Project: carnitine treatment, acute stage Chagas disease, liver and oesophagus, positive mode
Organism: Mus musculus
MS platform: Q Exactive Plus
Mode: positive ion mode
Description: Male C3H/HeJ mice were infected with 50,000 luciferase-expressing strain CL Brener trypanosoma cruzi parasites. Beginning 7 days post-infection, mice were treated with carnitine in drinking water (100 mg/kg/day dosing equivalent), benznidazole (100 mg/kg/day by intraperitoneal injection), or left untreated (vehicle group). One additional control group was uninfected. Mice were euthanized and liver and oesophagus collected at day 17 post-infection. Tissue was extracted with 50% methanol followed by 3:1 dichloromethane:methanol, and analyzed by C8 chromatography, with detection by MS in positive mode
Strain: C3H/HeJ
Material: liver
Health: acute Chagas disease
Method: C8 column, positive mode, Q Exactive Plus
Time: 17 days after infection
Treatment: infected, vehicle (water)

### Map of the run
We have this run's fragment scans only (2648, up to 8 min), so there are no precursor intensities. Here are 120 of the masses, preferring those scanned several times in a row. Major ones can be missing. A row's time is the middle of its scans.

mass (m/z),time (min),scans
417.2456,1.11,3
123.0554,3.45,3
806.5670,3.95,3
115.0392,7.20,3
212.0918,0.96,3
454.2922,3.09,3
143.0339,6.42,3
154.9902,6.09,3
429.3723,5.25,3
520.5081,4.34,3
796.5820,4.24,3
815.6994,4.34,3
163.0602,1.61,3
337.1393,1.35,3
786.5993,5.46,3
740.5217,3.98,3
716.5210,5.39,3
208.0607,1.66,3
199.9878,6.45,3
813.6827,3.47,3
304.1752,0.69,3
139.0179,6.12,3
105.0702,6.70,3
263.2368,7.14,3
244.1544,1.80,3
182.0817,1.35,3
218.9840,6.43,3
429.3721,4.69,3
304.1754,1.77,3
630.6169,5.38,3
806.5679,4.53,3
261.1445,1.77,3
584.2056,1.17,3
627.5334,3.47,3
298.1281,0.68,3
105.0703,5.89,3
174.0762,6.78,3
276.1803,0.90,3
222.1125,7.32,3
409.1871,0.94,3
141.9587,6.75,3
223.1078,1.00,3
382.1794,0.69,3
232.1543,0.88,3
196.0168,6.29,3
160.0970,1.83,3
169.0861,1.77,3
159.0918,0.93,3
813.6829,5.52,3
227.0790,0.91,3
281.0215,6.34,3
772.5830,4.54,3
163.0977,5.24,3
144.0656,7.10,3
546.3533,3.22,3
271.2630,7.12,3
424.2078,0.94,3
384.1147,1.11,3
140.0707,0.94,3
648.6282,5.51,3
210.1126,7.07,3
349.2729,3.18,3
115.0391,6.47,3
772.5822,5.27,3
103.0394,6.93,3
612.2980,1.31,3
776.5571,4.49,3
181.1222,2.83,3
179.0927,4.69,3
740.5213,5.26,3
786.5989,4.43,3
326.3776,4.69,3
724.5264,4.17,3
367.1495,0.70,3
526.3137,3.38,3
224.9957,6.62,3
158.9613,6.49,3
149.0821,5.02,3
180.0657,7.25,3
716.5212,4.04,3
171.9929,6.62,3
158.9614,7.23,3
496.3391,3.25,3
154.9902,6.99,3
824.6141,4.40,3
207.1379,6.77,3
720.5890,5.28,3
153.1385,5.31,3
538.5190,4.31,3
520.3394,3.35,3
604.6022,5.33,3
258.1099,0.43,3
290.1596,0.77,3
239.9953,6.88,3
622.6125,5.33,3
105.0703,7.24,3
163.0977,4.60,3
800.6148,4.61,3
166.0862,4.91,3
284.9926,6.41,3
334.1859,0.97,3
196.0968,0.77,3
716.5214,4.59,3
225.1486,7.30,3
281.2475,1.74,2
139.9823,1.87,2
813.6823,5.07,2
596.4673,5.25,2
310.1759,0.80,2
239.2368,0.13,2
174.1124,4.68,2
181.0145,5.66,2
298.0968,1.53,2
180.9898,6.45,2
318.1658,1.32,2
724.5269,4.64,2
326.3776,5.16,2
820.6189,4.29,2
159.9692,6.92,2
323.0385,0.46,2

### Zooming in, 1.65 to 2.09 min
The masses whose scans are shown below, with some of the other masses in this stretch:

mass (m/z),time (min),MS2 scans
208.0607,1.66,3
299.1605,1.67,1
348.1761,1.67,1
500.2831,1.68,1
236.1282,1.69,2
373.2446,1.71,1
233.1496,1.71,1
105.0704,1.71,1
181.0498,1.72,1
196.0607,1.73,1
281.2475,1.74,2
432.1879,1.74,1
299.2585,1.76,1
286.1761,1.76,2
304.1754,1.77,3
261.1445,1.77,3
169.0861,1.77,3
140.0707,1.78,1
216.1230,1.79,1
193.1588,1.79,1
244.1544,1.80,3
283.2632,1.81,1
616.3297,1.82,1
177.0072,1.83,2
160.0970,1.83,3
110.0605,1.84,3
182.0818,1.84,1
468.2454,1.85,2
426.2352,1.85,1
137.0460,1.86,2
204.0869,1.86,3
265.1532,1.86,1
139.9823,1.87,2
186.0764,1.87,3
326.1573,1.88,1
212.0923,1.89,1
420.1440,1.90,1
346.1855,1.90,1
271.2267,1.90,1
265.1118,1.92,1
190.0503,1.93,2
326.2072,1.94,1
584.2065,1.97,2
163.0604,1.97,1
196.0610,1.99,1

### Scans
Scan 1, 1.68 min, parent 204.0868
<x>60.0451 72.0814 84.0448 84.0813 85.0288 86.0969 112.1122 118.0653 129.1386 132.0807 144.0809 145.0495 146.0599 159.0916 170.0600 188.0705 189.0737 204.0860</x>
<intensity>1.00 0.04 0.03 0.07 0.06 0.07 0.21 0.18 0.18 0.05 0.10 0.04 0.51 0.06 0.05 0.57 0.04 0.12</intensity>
Ion formula probably C8H14NO5+. A better scan would help confirm this.

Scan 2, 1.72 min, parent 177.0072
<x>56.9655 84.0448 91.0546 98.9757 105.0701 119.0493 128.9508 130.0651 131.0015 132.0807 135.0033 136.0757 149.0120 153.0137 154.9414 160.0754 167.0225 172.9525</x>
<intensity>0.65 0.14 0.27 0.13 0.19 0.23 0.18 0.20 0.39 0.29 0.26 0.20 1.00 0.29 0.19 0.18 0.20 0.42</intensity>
Reads as iron adduct ion (FeC2H9N4O2+).

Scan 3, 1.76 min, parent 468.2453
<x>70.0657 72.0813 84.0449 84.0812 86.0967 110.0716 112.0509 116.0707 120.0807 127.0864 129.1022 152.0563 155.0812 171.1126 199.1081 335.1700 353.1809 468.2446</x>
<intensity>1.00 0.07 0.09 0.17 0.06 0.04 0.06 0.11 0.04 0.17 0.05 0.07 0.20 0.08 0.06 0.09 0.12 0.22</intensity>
Likely formula C21H33N5O7 ([M+H]+, ion C21H34N5O7+). Class: Polypeptides.
Chance of each structure for C21H33N5O7 [M+H]+: CC(O)C(NC(=O)C1CCCN1C(=O)CNC(=O)C1CCCN1)C(=O)N1CCCC1C(=O)O (in silico) 19% | other 81%

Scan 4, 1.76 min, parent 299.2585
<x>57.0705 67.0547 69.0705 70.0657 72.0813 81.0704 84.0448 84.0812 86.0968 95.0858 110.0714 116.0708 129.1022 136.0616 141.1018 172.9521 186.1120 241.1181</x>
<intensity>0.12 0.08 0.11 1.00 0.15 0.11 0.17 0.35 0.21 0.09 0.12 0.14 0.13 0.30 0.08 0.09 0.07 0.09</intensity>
Small ions: 86.0968 C5H12N+, 84.0812 C5H10N+, 84.0448 C4H6NO+, 72.0813 C4H10N+, 70.0657 C4H8N+. Commonly read as 86.0968 (leucine or isoleucine immonium), 84.0812 (lysine or pipecolate immonium), 84.0448 (glutamate or glutamine fragment), though other structures fit.

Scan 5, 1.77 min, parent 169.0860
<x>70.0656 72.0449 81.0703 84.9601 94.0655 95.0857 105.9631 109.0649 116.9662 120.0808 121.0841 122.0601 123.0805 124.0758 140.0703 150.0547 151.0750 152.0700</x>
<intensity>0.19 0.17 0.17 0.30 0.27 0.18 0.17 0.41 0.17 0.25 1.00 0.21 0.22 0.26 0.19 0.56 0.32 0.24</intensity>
Mass differences fit H2O to 151.0750, CH2O2 to 123.0805, CH4S to 121.0841, C2H4O2 to 109.0649. Small ions: 124.0758 C7H10NO+, 123.0805 C8H11O+, 120.0808 C8H10N+, 109.0649 C7H9O+, 94.0655 C6H8N+. Commonly read as 120.0808 (phenylalanine immonium), though other structures fit.

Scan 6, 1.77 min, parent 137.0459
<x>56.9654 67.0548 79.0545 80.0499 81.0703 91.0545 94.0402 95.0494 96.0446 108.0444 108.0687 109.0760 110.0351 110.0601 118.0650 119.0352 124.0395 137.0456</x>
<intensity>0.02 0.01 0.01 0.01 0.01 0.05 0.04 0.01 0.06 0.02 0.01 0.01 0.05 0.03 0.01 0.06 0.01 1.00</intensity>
Likely formula C5H4N4O ([M+H]+, ion C5H5N4O+).

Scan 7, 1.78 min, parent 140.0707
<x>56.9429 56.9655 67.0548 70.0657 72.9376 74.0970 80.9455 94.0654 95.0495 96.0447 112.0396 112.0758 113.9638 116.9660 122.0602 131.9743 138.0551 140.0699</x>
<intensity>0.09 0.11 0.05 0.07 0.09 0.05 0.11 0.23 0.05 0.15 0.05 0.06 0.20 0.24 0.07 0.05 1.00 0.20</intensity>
Ion formula probably C7H10NO2+.

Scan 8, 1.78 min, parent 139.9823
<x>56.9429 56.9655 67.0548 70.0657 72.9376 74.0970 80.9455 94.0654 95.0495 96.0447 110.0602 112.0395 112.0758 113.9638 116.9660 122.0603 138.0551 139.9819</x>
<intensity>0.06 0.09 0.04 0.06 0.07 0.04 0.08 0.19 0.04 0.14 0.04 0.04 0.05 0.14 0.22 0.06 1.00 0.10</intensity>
Likely inorganic or metal-containing ion. A better scan would help confirm this.

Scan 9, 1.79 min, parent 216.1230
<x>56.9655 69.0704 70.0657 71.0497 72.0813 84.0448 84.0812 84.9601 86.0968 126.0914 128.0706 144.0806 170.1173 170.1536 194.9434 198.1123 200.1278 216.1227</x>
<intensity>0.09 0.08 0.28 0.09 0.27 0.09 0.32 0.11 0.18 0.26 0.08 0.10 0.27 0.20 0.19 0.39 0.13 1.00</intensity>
Likely formula C10H17NO4 ([M+H]+, ion C10H18NO4+).

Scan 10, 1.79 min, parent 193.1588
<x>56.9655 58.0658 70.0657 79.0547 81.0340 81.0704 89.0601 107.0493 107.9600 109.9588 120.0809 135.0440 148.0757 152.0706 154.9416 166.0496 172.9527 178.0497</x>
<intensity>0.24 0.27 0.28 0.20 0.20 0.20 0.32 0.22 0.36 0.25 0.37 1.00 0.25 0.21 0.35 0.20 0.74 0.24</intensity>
Small ions: 120.0809 C8H10N+, 107.0493 C7H7O+, 81.0704 C6H9+, 81.0340 C5H5O+, 79.0547 C6H7+. Commonly read as 120.0809 (phenylalanine immonium), though other structures fit.

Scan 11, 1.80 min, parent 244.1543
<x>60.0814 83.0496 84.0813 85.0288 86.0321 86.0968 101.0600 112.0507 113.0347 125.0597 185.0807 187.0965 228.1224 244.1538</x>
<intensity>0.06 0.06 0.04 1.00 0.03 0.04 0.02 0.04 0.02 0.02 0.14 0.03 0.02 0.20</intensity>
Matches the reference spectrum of CAR 5:1: C12H22NO4, ion [M]+. The chain is known only by its carbons and double bonds. (acylcarnitine)

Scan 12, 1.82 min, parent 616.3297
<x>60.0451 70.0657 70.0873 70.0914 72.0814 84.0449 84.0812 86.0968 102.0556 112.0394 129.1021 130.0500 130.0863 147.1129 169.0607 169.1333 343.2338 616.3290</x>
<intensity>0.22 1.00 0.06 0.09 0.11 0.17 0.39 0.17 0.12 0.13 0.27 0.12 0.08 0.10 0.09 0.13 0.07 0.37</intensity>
Likely formula C26H45N7O10 ([M+H]+, ion C26H46N7O10+). Class: Polypeptides.
Chance of each structure for C26H45N7O10 [M+H]+: CC(=O)NC(CO)C(=O)NCC(=O)NC(CO)C(=O)N1CCCC1C(=O)NC(C(=O)NC(CCCCN)C(=O)O)C(C)C (in silico) 20% | other 80%

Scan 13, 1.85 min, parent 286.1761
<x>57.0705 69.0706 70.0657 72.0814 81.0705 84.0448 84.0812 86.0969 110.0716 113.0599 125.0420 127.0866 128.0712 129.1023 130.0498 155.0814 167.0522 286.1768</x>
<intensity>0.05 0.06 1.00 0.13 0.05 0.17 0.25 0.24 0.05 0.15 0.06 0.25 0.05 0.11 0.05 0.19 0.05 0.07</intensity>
Likely formula C13H23N3O4 ([M+H]+, ion C13H24N3O4+).
Chance of each structure for C13H23N3O4 [M+H]+: Gly-Pro-Ile, CCC(C)C(NC(=O)C1CCCN1C(=O)CN)C(=O)O 15% | Gly-Pro-Leu, CC(C)CC(NC(=O)C1CCCN1C(=O)CN)C(=O)O 10% | other 75%

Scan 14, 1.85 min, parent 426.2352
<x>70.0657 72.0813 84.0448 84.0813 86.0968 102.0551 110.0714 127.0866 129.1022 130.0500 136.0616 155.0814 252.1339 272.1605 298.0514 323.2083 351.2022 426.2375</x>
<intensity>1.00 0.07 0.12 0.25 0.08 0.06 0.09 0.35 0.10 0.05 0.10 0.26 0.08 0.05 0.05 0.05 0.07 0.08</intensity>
Ion formula probably C19H32N5O6+.
Chance of each structure for C19H31N5O6 [M+H]+: CC(C)C(NC(=O)C1CCCN1C(=O)C1CCCN1C(=O)CN)C(=O)NCC(=O)O (in silico) 19% | other 81%

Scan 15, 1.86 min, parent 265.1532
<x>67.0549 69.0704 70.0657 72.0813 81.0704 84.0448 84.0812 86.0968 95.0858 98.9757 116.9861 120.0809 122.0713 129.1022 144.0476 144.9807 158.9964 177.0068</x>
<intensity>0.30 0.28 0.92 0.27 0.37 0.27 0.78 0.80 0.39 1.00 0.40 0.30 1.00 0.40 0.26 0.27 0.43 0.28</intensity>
Small ions: 95.0858 C7H11+, 86.0968 C5H12N+, 84.0812 C5H10N+, 81.0704 C6H9+, 70.0657 C4H8N+. Commonly read as 86.0968 (leucine or isoleucine immonium), 84.0812 (lysine or pipecolate immonium), 70.0657 (proline immonium), though other structures fit.

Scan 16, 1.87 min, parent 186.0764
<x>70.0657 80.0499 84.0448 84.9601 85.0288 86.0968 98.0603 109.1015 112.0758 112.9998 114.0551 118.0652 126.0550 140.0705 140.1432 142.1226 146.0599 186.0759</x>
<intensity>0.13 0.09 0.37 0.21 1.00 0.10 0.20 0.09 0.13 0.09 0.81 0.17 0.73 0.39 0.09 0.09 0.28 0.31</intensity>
Ion formula probably C8H12NO4+.

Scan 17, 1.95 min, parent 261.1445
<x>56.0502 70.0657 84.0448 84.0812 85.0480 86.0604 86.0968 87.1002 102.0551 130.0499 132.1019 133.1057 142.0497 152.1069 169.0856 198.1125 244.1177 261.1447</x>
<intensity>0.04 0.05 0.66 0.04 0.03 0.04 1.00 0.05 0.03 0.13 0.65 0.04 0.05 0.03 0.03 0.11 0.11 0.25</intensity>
Putatively gamma-Glutamylleucine (C11H20N2O5, [M+H]+): CC(C)CC(NC(=O)CCC(N)C(=O)O)C(=O)O A positional isomer or stereoisomer could give the same spectrum.

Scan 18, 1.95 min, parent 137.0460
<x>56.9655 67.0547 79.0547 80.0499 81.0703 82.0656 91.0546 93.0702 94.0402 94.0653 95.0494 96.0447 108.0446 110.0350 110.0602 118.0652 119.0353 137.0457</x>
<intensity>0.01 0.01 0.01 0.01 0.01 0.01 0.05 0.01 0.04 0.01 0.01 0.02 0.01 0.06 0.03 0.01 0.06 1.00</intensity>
Likely formula C5H4N4O ([M+H]+, ion C5H5N4O+).

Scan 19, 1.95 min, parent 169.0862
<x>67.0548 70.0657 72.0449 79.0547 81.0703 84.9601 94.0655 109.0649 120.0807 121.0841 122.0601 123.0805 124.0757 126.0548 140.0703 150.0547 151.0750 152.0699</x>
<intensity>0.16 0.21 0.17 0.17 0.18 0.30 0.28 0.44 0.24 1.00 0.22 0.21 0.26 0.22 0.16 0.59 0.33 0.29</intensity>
Mass differences fit H2O to 151.0750, CH2O2 to 123.0805, CH4S to 121.0841, C2H4O2 to 109.0649. Small ions: 124.0757 C7H10NO+, 120.0807 C8H10N+, 109.0649 C7H9O+, 94.0655 C6H8N+, 81.0703 C6H9+. Commonly read as 120.0807 (phenylalanine immonium), though other structures fit.

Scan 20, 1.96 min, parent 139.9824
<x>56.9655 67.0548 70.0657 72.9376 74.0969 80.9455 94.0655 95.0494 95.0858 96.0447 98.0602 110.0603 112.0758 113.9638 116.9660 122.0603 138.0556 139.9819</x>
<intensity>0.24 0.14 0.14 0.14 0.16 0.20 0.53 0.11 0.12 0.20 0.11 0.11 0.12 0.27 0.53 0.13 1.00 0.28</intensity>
Likely inorganic or metal-containing ion. A better scan would help confirm this.

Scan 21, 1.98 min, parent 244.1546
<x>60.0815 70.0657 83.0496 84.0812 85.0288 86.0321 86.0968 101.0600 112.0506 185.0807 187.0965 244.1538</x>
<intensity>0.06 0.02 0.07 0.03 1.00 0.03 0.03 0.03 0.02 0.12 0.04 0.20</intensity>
CAR 5:1, C12H22NO4, [M]+ (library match). The chain is known only by its carbons and double bonds. (acylcarnitine)

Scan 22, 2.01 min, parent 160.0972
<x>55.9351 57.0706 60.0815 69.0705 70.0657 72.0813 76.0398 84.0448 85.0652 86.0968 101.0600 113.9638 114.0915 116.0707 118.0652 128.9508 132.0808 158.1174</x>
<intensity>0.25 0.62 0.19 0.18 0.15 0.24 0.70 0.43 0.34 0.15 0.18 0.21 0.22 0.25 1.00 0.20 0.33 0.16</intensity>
Likely formula C7H13NO3 ([M+H]+, ion C7H14NO3+). Class: Carboxylic acids and derivatives.

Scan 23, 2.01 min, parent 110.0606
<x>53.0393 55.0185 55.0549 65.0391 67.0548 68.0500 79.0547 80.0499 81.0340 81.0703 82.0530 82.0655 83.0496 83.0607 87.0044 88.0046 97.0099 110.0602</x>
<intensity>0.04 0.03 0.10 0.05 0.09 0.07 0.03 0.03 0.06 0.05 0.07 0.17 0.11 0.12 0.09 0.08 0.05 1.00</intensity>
Ion formula probably C6H8NO+.

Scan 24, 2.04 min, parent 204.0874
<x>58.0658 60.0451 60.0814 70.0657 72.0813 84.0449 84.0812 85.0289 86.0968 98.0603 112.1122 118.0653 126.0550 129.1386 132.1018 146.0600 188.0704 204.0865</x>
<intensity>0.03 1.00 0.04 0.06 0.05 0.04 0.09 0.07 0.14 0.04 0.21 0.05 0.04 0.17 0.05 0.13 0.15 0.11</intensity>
Ion formula probably C8H14NO5+. The call may need more than this one scan.

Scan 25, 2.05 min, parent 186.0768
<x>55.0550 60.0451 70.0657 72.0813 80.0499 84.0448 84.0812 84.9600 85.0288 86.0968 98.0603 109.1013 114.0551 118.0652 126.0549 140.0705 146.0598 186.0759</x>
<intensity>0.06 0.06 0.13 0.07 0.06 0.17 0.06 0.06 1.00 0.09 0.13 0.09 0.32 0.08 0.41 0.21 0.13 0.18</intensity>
Composition C8H12NO4+; not identified further.

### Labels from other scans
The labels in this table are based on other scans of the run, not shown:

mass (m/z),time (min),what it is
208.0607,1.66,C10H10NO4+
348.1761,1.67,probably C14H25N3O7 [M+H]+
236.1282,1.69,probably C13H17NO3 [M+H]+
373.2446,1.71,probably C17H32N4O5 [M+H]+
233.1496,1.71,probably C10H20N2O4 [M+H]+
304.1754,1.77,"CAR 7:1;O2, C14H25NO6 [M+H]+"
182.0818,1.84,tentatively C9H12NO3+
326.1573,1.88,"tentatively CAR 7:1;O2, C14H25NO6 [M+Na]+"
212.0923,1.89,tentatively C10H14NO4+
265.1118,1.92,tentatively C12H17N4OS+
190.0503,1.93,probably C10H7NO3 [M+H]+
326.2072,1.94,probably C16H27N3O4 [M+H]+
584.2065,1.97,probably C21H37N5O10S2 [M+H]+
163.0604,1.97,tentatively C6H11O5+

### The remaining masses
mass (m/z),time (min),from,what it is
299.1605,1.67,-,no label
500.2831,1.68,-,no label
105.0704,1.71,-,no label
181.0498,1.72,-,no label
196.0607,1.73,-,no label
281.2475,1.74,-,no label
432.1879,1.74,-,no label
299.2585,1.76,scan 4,no label
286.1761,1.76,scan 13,probably C13H23N3O4 [M+H]+
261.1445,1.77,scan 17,"putatively gamma-Glutamylleucine or an isomer, C11H20N2O5 [M+H]+"
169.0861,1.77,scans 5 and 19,no label
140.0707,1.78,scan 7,tentatively C7H10NO2+
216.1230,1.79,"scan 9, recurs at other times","probably C10H17NO4 [M+H]+ (perhaps background, or a peak's tail)"
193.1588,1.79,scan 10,no label
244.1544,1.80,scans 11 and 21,"putatively CAR 5:1, C12H22NO4 [M]+"
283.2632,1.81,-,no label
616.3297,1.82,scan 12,probably C26H45N7O10 [M+H]+
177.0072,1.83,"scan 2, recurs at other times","probably an iron adduct ion (perhaps background, or a peak's tail)"
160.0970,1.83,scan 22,probably C7H13NO3 [M+H]+
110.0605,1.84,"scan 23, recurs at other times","tentatively C6H8NO+ (perhaps background, or a peak's tail)"
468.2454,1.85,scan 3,probably C21H33N5O7 [M+H]+
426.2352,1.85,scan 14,tentatively C19H32N5O6+
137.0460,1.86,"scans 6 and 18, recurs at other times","probably C5H4N4O [M+H]+ (perhaps background, or a peak's tail)"
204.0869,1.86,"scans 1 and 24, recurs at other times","tentatively C8H14NO5+ (perhaps background, or a peak's tail)"
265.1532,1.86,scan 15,no label
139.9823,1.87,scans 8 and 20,probably an inorganic or metal-containing ion
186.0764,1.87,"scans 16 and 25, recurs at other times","tentatively C8H12NO4+ (perhaps background, or a peak's tail)"
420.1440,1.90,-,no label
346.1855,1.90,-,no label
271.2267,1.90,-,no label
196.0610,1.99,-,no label